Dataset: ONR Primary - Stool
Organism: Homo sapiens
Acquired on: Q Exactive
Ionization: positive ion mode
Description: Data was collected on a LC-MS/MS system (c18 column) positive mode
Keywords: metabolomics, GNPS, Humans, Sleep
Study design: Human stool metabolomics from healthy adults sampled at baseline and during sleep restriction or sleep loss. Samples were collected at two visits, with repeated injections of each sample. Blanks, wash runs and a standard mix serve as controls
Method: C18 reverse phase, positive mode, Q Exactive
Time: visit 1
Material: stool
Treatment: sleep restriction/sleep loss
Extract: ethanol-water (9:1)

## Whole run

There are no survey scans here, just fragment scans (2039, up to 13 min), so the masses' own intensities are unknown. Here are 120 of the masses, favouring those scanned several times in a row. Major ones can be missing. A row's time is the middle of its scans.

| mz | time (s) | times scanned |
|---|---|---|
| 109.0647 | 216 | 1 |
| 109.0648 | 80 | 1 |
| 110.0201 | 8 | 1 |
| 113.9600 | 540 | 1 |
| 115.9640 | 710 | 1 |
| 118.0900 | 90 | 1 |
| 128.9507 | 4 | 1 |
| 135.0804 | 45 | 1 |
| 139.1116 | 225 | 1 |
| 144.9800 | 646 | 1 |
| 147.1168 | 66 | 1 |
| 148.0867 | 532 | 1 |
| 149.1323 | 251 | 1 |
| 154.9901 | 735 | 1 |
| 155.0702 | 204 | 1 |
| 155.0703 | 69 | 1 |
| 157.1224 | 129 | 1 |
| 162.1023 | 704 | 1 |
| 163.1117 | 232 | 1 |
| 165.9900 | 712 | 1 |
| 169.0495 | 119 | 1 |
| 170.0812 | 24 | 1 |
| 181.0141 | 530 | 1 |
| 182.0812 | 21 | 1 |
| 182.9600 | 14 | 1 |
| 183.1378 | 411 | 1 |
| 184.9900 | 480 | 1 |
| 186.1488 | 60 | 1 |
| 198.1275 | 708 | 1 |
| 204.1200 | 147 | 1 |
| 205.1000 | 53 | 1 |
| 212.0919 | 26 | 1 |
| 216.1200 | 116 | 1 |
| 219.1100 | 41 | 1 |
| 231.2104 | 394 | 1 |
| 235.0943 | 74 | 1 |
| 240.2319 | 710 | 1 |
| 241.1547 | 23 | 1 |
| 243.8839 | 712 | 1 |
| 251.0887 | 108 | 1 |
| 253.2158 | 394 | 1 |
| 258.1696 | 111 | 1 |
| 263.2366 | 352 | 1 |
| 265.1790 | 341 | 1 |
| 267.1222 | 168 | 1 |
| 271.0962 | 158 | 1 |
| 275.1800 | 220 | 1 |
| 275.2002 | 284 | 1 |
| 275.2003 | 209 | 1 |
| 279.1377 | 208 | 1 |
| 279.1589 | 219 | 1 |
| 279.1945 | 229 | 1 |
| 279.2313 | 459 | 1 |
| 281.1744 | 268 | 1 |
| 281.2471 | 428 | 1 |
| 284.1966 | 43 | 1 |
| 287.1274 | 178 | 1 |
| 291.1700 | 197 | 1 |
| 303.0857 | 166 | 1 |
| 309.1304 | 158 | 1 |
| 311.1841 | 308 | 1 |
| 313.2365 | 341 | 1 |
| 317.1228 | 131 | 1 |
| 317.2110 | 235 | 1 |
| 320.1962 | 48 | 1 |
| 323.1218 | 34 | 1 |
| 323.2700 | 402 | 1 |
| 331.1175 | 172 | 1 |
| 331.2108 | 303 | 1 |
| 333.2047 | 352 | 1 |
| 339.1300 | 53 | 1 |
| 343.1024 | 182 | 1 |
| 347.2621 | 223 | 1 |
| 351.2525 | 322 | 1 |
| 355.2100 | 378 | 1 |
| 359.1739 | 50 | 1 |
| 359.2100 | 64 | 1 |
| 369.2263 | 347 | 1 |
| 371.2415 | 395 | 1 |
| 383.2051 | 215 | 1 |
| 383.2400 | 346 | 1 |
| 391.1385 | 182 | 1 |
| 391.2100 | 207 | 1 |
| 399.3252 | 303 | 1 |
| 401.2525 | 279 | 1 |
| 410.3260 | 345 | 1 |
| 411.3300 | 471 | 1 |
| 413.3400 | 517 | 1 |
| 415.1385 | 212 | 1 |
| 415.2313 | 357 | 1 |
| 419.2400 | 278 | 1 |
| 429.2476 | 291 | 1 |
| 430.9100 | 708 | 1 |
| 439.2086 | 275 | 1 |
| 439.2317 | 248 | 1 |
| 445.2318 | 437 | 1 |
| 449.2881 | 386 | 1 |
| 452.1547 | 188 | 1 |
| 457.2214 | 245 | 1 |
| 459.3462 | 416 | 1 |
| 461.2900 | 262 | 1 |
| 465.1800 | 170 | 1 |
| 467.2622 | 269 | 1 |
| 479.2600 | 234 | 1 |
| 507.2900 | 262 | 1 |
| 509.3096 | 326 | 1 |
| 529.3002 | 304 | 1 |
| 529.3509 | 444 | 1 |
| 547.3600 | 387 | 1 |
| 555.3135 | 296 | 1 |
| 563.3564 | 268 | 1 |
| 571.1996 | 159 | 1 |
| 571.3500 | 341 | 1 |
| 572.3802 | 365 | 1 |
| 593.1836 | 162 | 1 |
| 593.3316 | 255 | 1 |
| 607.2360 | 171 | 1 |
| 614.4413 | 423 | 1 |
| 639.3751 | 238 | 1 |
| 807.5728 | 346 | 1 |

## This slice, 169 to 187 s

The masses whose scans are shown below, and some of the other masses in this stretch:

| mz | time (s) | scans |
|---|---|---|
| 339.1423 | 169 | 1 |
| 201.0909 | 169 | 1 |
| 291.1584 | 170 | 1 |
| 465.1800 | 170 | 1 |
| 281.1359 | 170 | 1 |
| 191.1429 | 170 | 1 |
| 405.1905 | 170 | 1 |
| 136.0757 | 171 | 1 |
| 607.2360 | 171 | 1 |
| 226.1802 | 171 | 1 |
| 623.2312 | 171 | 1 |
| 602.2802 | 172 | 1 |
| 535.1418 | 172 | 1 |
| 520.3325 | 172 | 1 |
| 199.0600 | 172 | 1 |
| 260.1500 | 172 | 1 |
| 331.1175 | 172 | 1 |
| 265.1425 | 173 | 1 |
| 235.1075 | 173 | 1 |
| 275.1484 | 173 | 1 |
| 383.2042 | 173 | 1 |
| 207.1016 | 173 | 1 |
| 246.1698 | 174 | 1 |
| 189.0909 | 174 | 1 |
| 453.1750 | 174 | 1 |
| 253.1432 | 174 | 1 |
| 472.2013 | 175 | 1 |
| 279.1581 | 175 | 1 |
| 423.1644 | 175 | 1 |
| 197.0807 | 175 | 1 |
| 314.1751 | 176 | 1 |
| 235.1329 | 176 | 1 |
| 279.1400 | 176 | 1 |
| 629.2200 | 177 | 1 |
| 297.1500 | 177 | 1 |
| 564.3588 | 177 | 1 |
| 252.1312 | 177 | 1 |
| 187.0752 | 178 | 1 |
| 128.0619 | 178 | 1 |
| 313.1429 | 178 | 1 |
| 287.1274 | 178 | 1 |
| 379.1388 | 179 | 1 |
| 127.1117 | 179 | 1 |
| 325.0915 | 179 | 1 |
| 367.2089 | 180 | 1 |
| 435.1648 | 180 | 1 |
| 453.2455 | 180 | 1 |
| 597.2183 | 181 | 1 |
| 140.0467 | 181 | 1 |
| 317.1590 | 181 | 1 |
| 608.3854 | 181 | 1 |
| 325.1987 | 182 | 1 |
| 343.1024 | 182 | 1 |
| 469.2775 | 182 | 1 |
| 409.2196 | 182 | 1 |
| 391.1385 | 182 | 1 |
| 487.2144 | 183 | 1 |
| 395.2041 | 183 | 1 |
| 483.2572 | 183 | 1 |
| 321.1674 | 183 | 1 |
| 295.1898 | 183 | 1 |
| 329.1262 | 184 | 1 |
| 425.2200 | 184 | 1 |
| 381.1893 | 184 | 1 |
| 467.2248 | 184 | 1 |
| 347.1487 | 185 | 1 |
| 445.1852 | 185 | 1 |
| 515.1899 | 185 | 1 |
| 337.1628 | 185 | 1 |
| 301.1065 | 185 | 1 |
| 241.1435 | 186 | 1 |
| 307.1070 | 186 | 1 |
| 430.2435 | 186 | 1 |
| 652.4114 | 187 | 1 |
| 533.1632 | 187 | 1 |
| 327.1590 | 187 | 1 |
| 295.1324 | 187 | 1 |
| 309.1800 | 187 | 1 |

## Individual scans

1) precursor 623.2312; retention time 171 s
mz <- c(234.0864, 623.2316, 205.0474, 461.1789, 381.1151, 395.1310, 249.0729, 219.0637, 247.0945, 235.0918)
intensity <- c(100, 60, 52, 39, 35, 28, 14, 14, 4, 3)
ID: C28H40NaO14+; most likely C28H40O14 as [M+Na]+. No structure assigned. Confidence 0.95.
Fragment ions:
  205.0474 = C9H10NaO4+
  219.0637 = C10H12NaO4+
  234.0864 = C11H15NaO4+•
  249.0729 = C11H14NaO5+
  381.1151 = C16H22NaO9+
  395.1310 = C17H24NaO9+
  461.1789 = C22H30NaO9+
  623.2316 = C28H40NaO14+ (precursor)
Structure candidates for C28H40O14 [M+Na]+, most likely first:
  COc1cc(CCCO)cc(OC)c1OC(CO)C(O)c1cc(OC)c(OC2OC(CO)C(O)C(O)C2O)c(OC)c1 (in silico): 0.16
  none of these: 0.84

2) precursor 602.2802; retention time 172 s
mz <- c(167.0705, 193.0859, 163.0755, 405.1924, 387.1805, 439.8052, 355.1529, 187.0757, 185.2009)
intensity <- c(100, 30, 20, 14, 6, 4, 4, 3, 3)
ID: Tentatively COc1cc(CC(CO)C(COC2OC(CO)C(O)C(O)C2O)Cc2cc(OC)c(O)c(OC)c2)cc(OC)c1O or a related isomer (C28H40O13, [M+NH4]+). Confidence 0.51.
Fragment ions:
  163.0755 = C10H11O2+
  167.0705 = C9H11O3+
  193.0859 = C11H13O3+
  405.1924 = C22H29O7+
Structure candidates for C28H40O13 [M+NH4]+, most likely first:
  COc1cc(CC(CO)C(COC2OC(CO)C(O)C(O)C2O)Cc2cc(OC)c(O)c(OC)c2)cc(OC)c1O: 0.23
  COCC(Cc1cc(OC)c(O)c(OC)c1)C(COC1OC(CO)C(O)C(O)C1O)Cc1cc(O)c(O)c(OC)c1: 0.04
  COc1cc(CC(CO)C(CO)Cc2cc(OC)c(OC3OC(CO)C(O)C(O)C3O)c(OC)c2)cc(OC)c1O: 0.03
  none of these: 0.70

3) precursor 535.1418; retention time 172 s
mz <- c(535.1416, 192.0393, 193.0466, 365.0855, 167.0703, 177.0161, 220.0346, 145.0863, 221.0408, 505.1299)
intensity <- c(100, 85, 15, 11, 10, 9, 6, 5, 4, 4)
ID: Tentatively COc1cc(C(=O)OCC2OC(Oc3c(OC)cc(O)cc3OC)C(O)C(O)C2O)cc(OC)c1O or a related isomer (C23H28O13, [M+Na]+). Confidence 0.52. Likely class: Tannins.
Fragment ions:
  145.0863 = C7H13O3+
  167.0703 = C9H11O3+
  177.0161 = C7H6NaO4+
  192.0393 = C8H9NaO4+•
  193.0466 = C8H10NaO4+
  505.1299 = C22H26NaO12+
  535.1416 = C23H28NaO13+ (precursor)
Structure candidates for C23H28O13 [M+Na]+, most likely first:
  COc1cc(C(=O)OCC2OC(Oc3c(OC)cc(O)cc3OC)C(O)C(O)C2O)cc(OC)c1O: 0.19
  COc1cc(C(=O)OCC2OC(Oc3cc(O)c(OC)c(OC)c3)C(O)C(O)C2O)cc(OC)c1O: 0.09
  COc1cc(OC2OC(COC(=O)c3cc(OC)c(O)c(OC)c3)C(O)C(O)C2O)cc(OC)c1O (in silico): 0.06
  none of these: 0.66

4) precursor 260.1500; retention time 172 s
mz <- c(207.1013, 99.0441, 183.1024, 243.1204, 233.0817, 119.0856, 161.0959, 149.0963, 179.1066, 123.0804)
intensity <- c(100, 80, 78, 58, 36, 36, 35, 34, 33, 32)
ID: Best ion formula, uncertain: C12H22NO5+. Confidence 0.75.
Fragment ions:
  99.0441 = C5H7O2+
  119.0856 = C9H11+
  161.0959 = C11H13O+
  179.1066 = C11H15O2+
  183.1024 = C10H15O3+
  207.1013 = C12H15O3+

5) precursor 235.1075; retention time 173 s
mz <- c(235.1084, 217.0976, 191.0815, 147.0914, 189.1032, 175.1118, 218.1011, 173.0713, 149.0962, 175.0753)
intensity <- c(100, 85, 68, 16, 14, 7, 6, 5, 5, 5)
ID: Tentatively 4-(2-hydroxyethyl)-6,7-dimethyl-1H-quinoxaline-2,3-dione, Cc1cc2[nH]c(=O)c(=O)n(CCO)c2cc1C (C12H14N2O3, [M+H]+). Confidence 0.53.
Fragment ions:
  147.0914 = C9H11N2+
  173.0713 = C10H9N2O+
  175.0753 = C11H11O2+
  189.1032 = C11H13N2O+
  191.0815 = C10H11N2O2+
  217.0976 = C12H13N2O2+
  235.1084 = C12H15N2O3+ (precursor)
Structure candidates for C12H14N2O3 [M+H]+, most likely first:
  4-(2-hydroxyethyl)-6,7-dimethyl-1H-quinoxaline-2,3-dione, Cc1cc2[nH]c(=O)c(=O)n(CCO)c2cc1C: 0.53
  none of these: 0.47

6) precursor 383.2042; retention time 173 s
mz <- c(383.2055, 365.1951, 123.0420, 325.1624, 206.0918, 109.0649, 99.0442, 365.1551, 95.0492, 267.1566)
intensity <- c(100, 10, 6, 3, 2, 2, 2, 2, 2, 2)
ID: Best ion formula, uncertain: C18H32NaO7+. This scan alone may not settle the call. Confidence 0.88.
Fragment ions:
  95.0492 = C6H7O+
  99.0442 = C5H7O2+
  109.0649 = C7H9O+
  123.0420 = C5H8NaO2+
  267.1566 = C13H24NaO4+
  325.1624 = C15H26NaO6+
  365.1951 = C18H30NaO6+
  383.2055 = C18H32NaO7+ (precursor)

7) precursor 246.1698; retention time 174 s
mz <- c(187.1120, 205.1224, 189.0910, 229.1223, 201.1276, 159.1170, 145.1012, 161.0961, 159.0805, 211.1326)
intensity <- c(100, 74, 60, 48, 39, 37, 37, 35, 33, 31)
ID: C12H24NO4+; most likely C12H20O4 as [M+NH4]+. No structure assigned.

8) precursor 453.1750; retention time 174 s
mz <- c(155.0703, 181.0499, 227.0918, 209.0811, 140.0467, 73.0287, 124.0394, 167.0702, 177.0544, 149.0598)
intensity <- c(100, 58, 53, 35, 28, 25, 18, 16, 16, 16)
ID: Ion formula C22H29O10+; adduct and structure open. Confidence 1.00.
Fragment ions:
  73.0287 = C3H5O2+
  140.0467 = C7H8O3+•
  149.0598 = C9H9O2+
  155.0703 = C8H11O3+
  167.0702 = C9H11O3+
  177.0544 = C10H9O3+
  181.0499 = C9H9O4+
  209.0811 = C11H13O4+
  227.0918 = C11H15O5+

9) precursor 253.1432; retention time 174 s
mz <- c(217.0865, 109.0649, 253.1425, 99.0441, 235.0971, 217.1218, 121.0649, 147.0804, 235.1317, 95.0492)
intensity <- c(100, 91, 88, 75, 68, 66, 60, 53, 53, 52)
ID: Ion formula C14H21O4+; adduct and structure open. This scan alone may not settle the call. Confidence 0.97.
Fragment ions:
  95.0492 = C6H7O+
  99.0441 = C5H7O2+
  109.0649 = C7H9O+
  121.0649 = C8H9O+
  147.0804 = C10H11O+
  217.1218 = C14H17O2+
  253.1425 = C14H21O4+ (precursor)

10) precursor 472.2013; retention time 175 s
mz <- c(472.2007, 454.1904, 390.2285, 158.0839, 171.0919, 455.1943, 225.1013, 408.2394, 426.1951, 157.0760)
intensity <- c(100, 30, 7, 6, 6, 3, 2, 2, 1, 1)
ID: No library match. Ranked ion formulas (unconfirmed): C23H30N5O4S+ 0.27. Neutral losses: H2O to 454.1904. Fragments with one fitting formula: 171.0919 C11H11N2+.

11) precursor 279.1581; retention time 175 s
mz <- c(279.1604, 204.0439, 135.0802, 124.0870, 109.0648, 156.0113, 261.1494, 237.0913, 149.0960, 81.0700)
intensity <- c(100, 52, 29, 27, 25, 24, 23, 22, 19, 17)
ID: Ion formula C16H23O4+; adduct and structure open. Confidence 0.91.
Fragment ions:
  81.0700 = C6H9+
  109.0648 = C7H9O+
  261.1494 = C16H21O3+
  279.1604 = C16H23O4+ (precursor)

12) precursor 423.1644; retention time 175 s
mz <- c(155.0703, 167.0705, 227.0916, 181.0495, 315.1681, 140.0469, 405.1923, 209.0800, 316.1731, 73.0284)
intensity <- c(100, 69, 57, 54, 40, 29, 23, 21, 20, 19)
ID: Best ion formula, uncertain: C21H27O9+. Confidence 0.85.
Fragment ions:
  73.0284 = C3H5O2+
  140.0469 = C7H8O3+•
  155.0703 = C8H11O3+
  167.0705 = C9H11O3+
  181.0495 = C9H9O4+
  209.0800 = C11H13O4+
  227.0916 = C11H15O5+
Structure candidates, most likely first:
  COc1cc(C(O)C(CO)Oc2c(OC)cc(C(O)C(O)CO)cc2OC)ccc1O as [M+H-H2O]+: 0.13
  COc1cc(C(O)C(CO)Oc2c(OC)cc(C(=O)CCO)cc2OC)ccc1O as [M+H]+: 0.05
  none of these: 0.82

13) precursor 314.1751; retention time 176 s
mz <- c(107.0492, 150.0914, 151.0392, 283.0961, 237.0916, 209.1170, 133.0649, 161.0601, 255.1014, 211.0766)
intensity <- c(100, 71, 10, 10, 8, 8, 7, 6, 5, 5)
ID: Ion formula C19H24NO3+; adduct and structure open. Confidence 1.00.
Fragment ions:
  107.0492 = C7H7O+
  133.0649 = C9H9O+
  150.0914 = C9H12NO+
  151.0392 = C8H7O3+
  161.0601 = C10H9O2+
  209.1170 = C12H17O3+
  237.0916 = C16H13O2+
  255.1014 = C16H15O3+

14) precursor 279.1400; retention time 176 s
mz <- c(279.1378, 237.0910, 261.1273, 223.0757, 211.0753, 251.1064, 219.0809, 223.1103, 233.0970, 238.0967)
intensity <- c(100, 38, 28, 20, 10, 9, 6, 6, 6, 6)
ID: Best ion formula, uncertain: C19H19O2+. Confidence 0.80.
Fragment ions:
  211.0753 = C14H11O2+
  219.0809 = C16H11O+
  223.0757 = C15H11O2+
  233.0970 = C17H13O+
  237.0910 = C16H13O2+
  251.1064 = C17H15O2+
  261.1273 = C19H17O+
  279.1378 = C19H19O2+ (precursor)

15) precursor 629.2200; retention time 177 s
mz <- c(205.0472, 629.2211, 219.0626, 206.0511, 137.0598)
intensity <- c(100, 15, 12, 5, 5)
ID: C30H38NaO13+; most likely C30H38O13 as [M+Na]+. No structure assigned. Confidence 0.75.
Fragment ions:
  137.0598 = C8H9O2+
  205.0472 = C9H10NaO4+
  219.0626 = C10H12NaO4+
  629.2211 = C30H38NaO13+ (precursor)

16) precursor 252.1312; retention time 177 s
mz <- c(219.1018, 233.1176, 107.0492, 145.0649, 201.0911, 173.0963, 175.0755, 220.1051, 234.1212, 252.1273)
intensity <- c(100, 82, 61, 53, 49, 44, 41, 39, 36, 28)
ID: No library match. No formula scored well.

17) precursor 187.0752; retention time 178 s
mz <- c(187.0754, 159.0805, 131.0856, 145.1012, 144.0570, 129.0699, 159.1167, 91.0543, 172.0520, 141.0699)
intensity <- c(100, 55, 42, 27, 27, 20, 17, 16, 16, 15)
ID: Ion formula C12H11O2+; adduct and structure open. Confidence 1.00.
Fragment ions:
  91.0543 = C7H7+
  129.0699 = C10H9+
  131.0856 = C10H11+
  141.0699 = C11H9+
  144.0570 = C10H8O+•
  159.0805 = C11H11O+
  172.0520 = C11H8O2+•
  187.0754 = C12H11O2+ (precursor)

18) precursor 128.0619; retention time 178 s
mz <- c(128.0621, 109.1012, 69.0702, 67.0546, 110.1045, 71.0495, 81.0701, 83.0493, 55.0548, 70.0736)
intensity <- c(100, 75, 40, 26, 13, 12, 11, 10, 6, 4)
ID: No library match. No formula scored well. Fragments with one fitting formula: 67.0546 C5H7+.

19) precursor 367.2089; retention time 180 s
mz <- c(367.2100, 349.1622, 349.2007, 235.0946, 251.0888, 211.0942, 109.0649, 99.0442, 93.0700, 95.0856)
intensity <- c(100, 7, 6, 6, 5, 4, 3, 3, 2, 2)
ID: C18H32NaO6+; most likely C18H32O6 as [M+Na]+. No structure assigned. This scan alone may not settle the call. Confidence 0.87.
Fragment ions:
  93.0700 = C7H9+
  95.0856 = C7H11+
  99.0442 = C5H7O2+
  109.0649 = C7H9O+
  211.0942 = C9H16NaO4+
  235.0946 = C11H16NaO4+
  251.0888 = C11H16NaO5+
  367.2100 = C18H32NaO6+ (precursor)

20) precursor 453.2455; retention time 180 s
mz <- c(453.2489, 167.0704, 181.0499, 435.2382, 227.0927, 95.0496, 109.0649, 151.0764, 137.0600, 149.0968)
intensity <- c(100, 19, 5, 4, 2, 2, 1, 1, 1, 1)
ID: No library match. No formula scored well. Fragments with one fitting formula: 137.0600 C8H9O2+, 109.0649 C7H9O+, 95.0496 C6H7O+.

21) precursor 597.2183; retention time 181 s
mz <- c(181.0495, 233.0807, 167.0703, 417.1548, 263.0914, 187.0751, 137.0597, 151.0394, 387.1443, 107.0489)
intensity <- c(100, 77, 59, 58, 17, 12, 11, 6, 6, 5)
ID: Tentatively COc1cc(C(=O)C2COC(c3cc(OC)c(OC4OC(CO)C(O)C(O)C4O)c(OC)c3)C2CO)cc(OC)c1O or a related isomer (C28H36O14, [M+H]+). Confidence 0.51. Likely class: Lignan glycosides.
Fragment ions:
  107.0489 = C7H7O+
  137.0597 = C8H9O2+
  151.0394 = C8H7O3+
  167.0703 = C9H11O3+
  181.0495 = C9H9O4+
  187.0751 = C12H11O2+
  233.0807 = C13H13O4+
  263.0914 = C14H15O5+
  387.1443 = C21H23O7+
  417.1548 = C22H25O8+

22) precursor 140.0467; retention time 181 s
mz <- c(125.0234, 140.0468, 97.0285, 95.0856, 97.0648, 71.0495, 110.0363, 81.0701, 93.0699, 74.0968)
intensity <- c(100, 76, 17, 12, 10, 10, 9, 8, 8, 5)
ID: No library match. Ranked ion formulas (unconfirmed): C3H11NO3P+ 0.22. Fragments with one fitting formula: 125.0234 C6H5O3+, 97.0285 C5H5O2+, 71.0495 C4H7O+.

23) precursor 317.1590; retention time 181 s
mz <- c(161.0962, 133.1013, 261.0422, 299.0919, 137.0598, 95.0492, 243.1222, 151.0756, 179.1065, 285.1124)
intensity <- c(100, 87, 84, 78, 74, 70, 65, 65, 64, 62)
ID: Best ion formula, uncertain: C15H25O7+. Confidence 0.63.
Fragment ions:
  95.0492 = C6H7O+
  137.0598 = C8H9O2+
  151.0756 = C9H11O2+
  161.0962 = C11H13O+
  179.1065 = C11H15O2+
  243.1222 = C12H19O5+

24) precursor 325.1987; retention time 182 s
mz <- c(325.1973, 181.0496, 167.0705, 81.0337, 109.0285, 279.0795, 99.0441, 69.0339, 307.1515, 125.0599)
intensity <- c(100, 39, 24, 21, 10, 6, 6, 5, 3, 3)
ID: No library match. No formula scored well. Fragments with one fitting formula: 125.0599 C7H9O2+, 109.0285 C6H5O2+, 99.0441 C5H7O2+, 81.0337 C5H5O+, 69.0339 C4H5O+.

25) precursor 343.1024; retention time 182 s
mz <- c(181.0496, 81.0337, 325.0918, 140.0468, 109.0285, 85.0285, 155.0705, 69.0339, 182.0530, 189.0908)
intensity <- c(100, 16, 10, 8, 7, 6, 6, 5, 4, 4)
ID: Tentatively COc1cc(C(=O)OCC2OC(O)C(O)C(O)C2O)cc(OC)c1O or a related isomer (C15H20O10, [M+H-H2O]+). Confidence 0.59. Likely class: Tannins.
Fragment ions:
  69.0339 = C4H5O+
  81.0337 = C5H5O+
  85.0285 = C4H5O2+
  109.0285 = C6H5O2+
  155.0705 = C8H11O3+
  181.0496 = C9H9O4+
  325.0918 = C15H17O8+

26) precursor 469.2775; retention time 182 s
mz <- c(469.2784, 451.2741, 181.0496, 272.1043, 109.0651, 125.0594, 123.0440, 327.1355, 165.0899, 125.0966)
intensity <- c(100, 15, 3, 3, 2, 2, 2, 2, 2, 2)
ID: Best ion formula, uncertain: C21H37N6O6+. This scan alone may not settle the call.

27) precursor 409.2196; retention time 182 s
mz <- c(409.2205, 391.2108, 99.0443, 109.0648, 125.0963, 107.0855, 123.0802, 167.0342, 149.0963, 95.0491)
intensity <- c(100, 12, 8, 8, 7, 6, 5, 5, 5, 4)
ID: C20H34NaO7+; most likely C20H34O7 as [M+Na]+. No structure assigned. Confidence 0.83.
Fragment ions:
  95.0491 = C6H7O+
  99.0443 = C5H7O2+
  107.0855 = C8H11+
  109.0648 = C7H9O+
  167.0342 = C8H7O4+
  391.2108 = C20H32NaO6+
  409.2205 = C20H34NaO7+ (precursor)

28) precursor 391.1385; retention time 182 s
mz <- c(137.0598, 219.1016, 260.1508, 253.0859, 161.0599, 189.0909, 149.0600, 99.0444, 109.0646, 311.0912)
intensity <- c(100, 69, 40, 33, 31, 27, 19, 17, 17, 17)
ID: C20H23O8+; most likely C20H22O8 as [M+H]+. No structure assigned. Confidence 0.74.
Fragment ions:
  99.0444 = C5H7O2+
  109.0646 = C7H9O+
  137.0598 = C8H9O2+
  149.0600 = C9H9O2+
  161.0599 = C10H9O2+
  189.0909 = C12H13O2+
  219.1016 = C13H15O3+
  253.0859 = C16H13O3+
  311.0912 = C18H15O5+

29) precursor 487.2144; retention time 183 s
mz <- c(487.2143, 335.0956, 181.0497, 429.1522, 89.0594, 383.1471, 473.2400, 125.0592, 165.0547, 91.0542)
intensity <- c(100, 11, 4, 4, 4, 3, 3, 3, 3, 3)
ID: Best ion formula, uncertain: C21H36NaO11+. This scan alone may not settle the call. Confidence 0.84.
Fragment ions:
  89.0594 = C4H9O2+
  91.0542 = C7H7+
  125.0592 = C7H9O2+
  165.0547 = C9H9O3+
  181.0497 = C9H9O4+
  335.0956 = C11H20NaO10+
  487.2143 = C21H36NaO11+ (precursor)
Structure candidates for C21H36O11 [M+Na]+, most likely first:
  Linalool 3,6-oxide primeveroside, C=CC1(C)CCC(C(C)(C)OC2OC(COC3OCC(O)C(O)C3O)C(O)C(O)C2O)O1: 0.16
  CC1(C)C2CC(OC3OC(COC4OCC(O)(CO)C4O)C(O)C(O)C3O)C1(C)CC2O: 0.05
  CC1(C)C2CC(OC3OC(CO)C(O)C(O)C3OC3OCC(O)(CO)C3O)C1(C)CC2O: 0.05
  CC1(C)C2CC(OC3OC(CO)C(OC4OCC(O)(CO)C4O)C(O)C3O)C1(C)CC2O: 0.04
  none of these: 0.70

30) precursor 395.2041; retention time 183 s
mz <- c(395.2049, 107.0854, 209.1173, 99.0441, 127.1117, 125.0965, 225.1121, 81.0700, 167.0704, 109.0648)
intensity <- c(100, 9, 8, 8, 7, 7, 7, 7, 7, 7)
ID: Tentatively CC12CCC3C(CCC4=C(Sc5ccccc5)C(=O)CCC43C)C1CCC2=O (C25H30O2S, [M+H]+). This scan alone may not settle the call. Confidence 0.52.
Fragment ions:
  81.0700 = C6H9+
  99.0441 = C5H7O2+
  107.0854 = C8H11+
  109.0648 = C7H9O+
  127.1117 = C8H15O+
  395.2049 = C25H31O2S+ (precursor)
Structure candidates for C25H30O2S [M+H]+, most likely first:
  CC12CCC3C(CCC4=C(Sc5ccccc5)C(=O)CCC43C)C1CCC2=O: 0.52
  none of these: 0.48

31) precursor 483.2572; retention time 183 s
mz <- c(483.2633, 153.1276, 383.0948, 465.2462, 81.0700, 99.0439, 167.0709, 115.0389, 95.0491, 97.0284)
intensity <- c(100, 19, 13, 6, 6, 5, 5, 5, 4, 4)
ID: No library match. No formula scored well. Neutral losses: H2O to 465.2462. Fragments with one fitting formula: 167.0709 C9H11O3+, 153.1276 C10H17O+, 115.0389 C5H7O3+, 99.0439 C5H7O2+, 97.0284 C5H5O2+, 95.0491 C6H7O+, 81.0700 C6H9+.

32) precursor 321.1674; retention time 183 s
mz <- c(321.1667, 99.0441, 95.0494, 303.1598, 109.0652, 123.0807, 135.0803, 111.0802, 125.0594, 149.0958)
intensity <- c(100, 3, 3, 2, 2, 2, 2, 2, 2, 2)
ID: Best ion formula, uncertain: C16H26NaO5+. The call may need more than this one scan. Confidence 0.66.
Fragment ions:
  95.0494 = C6H7O+
  99.0441 = C5H7O2+
  109.0652 = C7H9O+
  111.0802 = C7H11O+
  125.0594 = C7H9O2+
  321.1667 = C16H26NaO5+ (precursor)

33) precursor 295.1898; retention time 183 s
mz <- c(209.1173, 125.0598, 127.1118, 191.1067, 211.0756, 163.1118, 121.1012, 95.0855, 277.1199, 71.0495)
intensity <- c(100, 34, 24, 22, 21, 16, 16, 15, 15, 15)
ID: C17H27O4+; most likely C17H26O4 as [M+H]+. No structure assigned. Confidence 0.75.
Fragment ions:
  71.0495 = C4H7O+
  95.0855 = C7H11+
  125.0598 = C7H9O2+
  127.1118 = C8H15O+
  163.1118 = C11H15O+
  191.1067 = C12H15O2+
  209.1173 = C12H17O3+

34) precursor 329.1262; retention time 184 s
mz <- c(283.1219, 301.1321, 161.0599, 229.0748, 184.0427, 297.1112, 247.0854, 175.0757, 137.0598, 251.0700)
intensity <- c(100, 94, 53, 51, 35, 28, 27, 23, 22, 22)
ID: Reads as metal adduct ion. Confidence 0.58.

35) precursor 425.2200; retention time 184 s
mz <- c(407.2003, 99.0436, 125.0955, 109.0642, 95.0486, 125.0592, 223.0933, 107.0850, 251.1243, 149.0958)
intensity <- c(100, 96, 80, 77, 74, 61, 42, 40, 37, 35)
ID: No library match. No formula scored well. Fragments with one fitting formula: 107.0850 C8H11+.

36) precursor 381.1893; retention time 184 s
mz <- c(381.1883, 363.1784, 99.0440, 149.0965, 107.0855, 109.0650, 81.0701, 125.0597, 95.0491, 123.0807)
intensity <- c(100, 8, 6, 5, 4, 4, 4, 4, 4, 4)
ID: C18H30NaO7+; most likely C18H30O7 as [M+Na]+. No structure assigned. Confidence 0.77.
Fragment ions:
  81.0701 = C6H9+
  95.0491 = C6H7O+
  99.0440 = C5H7O2+
  107.0855 = C8H11+
  109.0650 = C7H9O+
  125.0597 = C7H9O2+
  363.1784 = C18H28NaO6+
  381.1883 = C18H30NaO7+ (precursor)

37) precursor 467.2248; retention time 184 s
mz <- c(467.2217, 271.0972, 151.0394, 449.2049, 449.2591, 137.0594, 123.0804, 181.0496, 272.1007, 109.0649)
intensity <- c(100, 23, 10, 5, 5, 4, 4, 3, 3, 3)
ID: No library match. No formula scored well. Fragments with one fitting formula: 109.0649 C7H9O+.

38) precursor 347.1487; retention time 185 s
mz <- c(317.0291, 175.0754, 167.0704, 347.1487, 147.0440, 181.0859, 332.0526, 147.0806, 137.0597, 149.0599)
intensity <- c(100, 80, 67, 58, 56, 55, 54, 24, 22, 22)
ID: C19H23O6+; most likely C19H22O6 as [M+H]+. No structure assigned. Confidence 0.87.
Fragment ions:
  137.0597 = C8H9O2+
  147.0440 = C9H7O2+
  147.0806 = C10H11O+
  149.0599 = C9H9O2+
  167.0704 = C9H11O3+
  175.0754 = C11H11O2+
  181.0859 = C10H13O3+
  347.1487 = C19H23O6+ (precursor)

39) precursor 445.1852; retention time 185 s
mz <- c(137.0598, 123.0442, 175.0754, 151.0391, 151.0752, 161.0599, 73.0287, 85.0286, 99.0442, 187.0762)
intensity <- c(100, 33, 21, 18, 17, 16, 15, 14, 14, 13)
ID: Best ion formula, uncertain: C24H29O8+. Confidence 0.57.
Fragment ions:
  73.0287 = C3H5O2+
  85.0286 = C4H5O2+
  99.0442 = C5H7O2+
  123.0442 = C7H7O2+
  137.0598 = C8H9O2+
  151.0391 = C8H7O3+
  151.0752 = C9H11O2+
  161.0599 = C10H9O2+
  175.0754 = C11H11O2+
  187.0762 = C12H11O2+

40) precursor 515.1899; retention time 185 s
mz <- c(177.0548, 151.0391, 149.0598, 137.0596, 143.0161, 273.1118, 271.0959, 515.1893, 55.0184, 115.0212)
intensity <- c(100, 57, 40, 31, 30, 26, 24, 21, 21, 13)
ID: C27H31O10+; most likely C27H30O10 as [M+H]+. No structure assigned. Confidence 0.79.
Fragment ions:
  55.0184 = C3H3O+
  137.0596 = C8H9O2+
  149.0598 = C9H9O2+
  151.0391 = C8H7O3+
  177.0548 = C10H9O3+
  271.0959 = C16H15O4+
  273.1118 = C16H17O4+
  515.1893 = C27H31O10+ (precursor)
Structure candidates for C27H30O10 [M+H]+, most likely first:
  COc1cc(C(CO)C(=O)c2ccc(OC(CO)C(O)c3ccc(O)c(OC)c3)c(OC)c2)ccc1O: 0.34
  none of these: 0.66

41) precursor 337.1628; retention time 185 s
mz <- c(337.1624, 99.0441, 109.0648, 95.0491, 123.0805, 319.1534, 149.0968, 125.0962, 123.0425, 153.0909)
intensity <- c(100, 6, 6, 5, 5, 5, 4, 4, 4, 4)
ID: Best ion formula, uncertain: C16H26NaO6+. This scan alone may not settle the call. Confidence 0.84.
Fragment ions:
  95.0491 = C6H7O+
  99.0441 = C5H7O2+
  109.0648 = C7H9O+
  123.0425 = C5H8NaO2+
  153.0909 = C9H13O2+
  337.1624 = C16H26NaO6+ (precursor)

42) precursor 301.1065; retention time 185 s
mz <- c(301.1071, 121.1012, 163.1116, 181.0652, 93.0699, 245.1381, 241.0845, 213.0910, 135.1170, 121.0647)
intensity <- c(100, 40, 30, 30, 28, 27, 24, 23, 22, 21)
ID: Best ion formula, uncertain: C17H17O5+. Confidence 0.78.
Fragment ions:
  93.0699 = C7H9+
  121.0647 = C8H9O+
  181.0652 = C13H9O+
  213.0910 = C14H13O2+
  301.1071 = C17H17O5+ (precursor)

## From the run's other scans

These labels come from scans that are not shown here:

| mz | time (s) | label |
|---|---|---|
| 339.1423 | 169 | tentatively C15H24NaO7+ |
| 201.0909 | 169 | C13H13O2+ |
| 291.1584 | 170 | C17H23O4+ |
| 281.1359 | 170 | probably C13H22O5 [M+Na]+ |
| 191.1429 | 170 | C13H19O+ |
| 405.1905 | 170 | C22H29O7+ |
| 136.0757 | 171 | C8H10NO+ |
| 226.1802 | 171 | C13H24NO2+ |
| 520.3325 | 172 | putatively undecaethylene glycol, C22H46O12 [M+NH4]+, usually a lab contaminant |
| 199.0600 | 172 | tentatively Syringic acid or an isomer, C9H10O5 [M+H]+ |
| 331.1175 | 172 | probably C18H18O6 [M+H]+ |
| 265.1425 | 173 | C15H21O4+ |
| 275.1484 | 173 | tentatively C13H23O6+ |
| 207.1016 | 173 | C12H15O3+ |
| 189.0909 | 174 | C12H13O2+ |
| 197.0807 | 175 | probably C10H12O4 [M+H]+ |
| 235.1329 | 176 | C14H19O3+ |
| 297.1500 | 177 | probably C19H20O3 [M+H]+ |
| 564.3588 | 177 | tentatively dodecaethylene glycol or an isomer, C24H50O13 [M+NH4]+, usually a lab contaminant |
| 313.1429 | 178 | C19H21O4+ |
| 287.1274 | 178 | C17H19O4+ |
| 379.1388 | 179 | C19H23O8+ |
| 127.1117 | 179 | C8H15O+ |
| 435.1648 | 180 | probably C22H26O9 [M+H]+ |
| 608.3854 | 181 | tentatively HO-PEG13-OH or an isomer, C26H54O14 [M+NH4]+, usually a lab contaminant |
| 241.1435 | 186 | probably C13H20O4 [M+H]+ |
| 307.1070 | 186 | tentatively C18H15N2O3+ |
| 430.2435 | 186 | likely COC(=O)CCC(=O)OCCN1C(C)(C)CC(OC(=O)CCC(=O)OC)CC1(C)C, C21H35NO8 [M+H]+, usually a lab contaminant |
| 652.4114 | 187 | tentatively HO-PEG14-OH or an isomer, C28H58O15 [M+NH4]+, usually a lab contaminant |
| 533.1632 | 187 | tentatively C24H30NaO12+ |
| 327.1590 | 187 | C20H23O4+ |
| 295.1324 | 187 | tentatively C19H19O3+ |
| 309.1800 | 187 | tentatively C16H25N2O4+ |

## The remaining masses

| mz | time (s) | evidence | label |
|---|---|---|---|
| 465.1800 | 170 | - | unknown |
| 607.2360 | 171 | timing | probably [M+Na]+ of the molecule that gives 602.2802 (C28H40O13) |
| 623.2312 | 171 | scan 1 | probably C28H40O14 [M+Na]+ |
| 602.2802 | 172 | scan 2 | tentatively COc1cc(CC(CO)C(COC2OC(CO)C(O)C(O)C2O)Cc2cc(OC)c(O)c(OC)c2)cc(OC)c1O or an isomer, C28H40O13 [M+NH4]+ |
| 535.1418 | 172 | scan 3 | tentatively COc1cc(C(=O)OCC2OC(Oc3c(OC)cc(O)cc3OC)C(O)C(O)C2O)cc(OC)c1O or an isomer, C23H28O13 [M+Na]+ |
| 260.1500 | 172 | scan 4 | tentatively C12H22NO5+ |
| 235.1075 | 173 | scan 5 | tentatively 4-(2-hydroxyethyl)-6,7-dimethyl-1H-quinoxaline-2,3-dione, C12H14N2O3 [M+H]+ |
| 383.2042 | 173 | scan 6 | tentatively C18H32NaO7+ |
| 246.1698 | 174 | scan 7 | probably C12H20O4 [M+NH4]+ |
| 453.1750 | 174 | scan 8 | C22H29O10+ |
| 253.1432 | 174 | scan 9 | probably C14H21O4+ |
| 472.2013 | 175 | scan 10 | unknown |
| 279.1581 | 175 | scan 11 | C16H23O4+ |
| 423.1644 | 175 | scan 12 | tentatively C21H27O9+ |
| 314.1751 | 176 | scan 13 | C19H24NO3+ |
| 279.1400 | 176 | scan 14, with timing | probably [M+H-H2O]+ of the molecule that gives 297.1500 (C19H20O3) |
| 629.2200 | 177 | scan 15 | probably C30H38O13 [M+Na]+ |
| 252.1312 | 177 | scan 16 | unknown |
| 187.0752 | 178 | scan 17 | C12H11O2+ |
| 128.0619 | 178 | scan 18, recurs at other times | unknown (perhaps background, or a peak's tail) |
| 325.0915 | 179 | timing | probably [M+H-2H2O]+ of the molecule that gives 343.1024 (tentatively COc1cc(C(=O)OCC2OC(O)C(O)C(O)C2O)cc(OC)c1O or an isomer) |
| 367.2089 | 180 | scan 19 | probably C18H32O6 [M+Na]+ |
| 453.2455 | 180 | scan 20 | unknown |
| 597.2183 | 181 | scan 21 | tentatively COc1cc(C(=O)C2COC(c3cc(OC)c(OC4OC(CO)C(O)C(O)C4O)c(OC)c3)C2CO)cc(OC)c1O or an isomer, C28H36O14 [M+H]+ |
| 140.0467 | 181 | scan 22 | unknown |
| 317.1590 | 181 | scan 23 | tentatively C15H25O7+ |
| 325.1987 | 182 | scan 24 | unknown |
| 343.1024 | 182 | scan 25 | tentatively COc1cc(C(=O)OCC2OC(O)C(O)C(O)C2O)cc(OC)c1O or an isomer, C15H20O10 [M+H-H2O]+ |
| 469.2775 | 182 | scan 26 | tentatively C21H37N6O6+ |
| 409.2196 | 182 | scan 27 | probably C20H34O7 [M+Na]+ |
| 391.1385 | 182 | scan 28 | probably C20H22O8 [M+H]+ |
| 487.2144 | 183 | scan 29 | tentatively C21H36NaO11+ |
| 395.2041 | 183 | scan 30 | tentatively CC12CCC3C(CCC4=C(Sc5ccccc5)C(=O)CCC43C)C1CCC2=O, C25H30O2S [M+H]+ |
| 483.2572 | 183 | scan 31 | unknown |
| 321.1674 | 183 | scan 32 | tentatively C16H26NaO5+ |
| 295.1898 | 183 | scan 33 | probably C17H26O4 [M+H]+ |
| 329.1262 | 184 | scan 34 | probably a metal adduct ion |
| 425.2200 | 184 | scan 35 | unknown |
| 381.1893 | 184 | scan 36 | probably C18H30O7 [M+Na]+ |
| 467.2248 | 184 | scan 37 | unknown |
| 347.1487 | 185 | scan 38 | probably C19H22O6 [M+H]+ |
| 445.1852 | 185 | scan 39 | tentatively C24H29O8+ |
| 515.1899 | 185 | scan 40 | probably C27H30O10 [M+H]+ |
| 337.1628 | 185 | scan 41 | tentatively C16H26NaO6+ |
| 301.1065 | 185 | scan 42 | tentatively C17H17O5+ |

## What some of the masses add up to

- At 172 s, 2 masses probably come from one molecule, tentatively COc1cc(CC(CO)C(COC2OC(CO)C(O)C(O)C2O)Cc2cc(OC)c(O)c(OC)c2)cc(OC)c1O or an isomer (C28H40O13): 602.2802 [M+NH4]+ and 607.2360 [M+Na]+.
- At 177 s, 2 masses probably come from one molecule, C19H20O3: 297.1500 [M+H]+ and 279.1400 [M+H-H2O]+.
- At 182 s, 2 masses probably come from one molecule, tentatively COc1cc(C(=O)OCC2OC(O)C(O)C(O)C2O)cc(OC)c1O or an isomer (C15H20O10): 343.1024 [M+H-H2O]+ and 325.0915 [M+H-2H2O]+.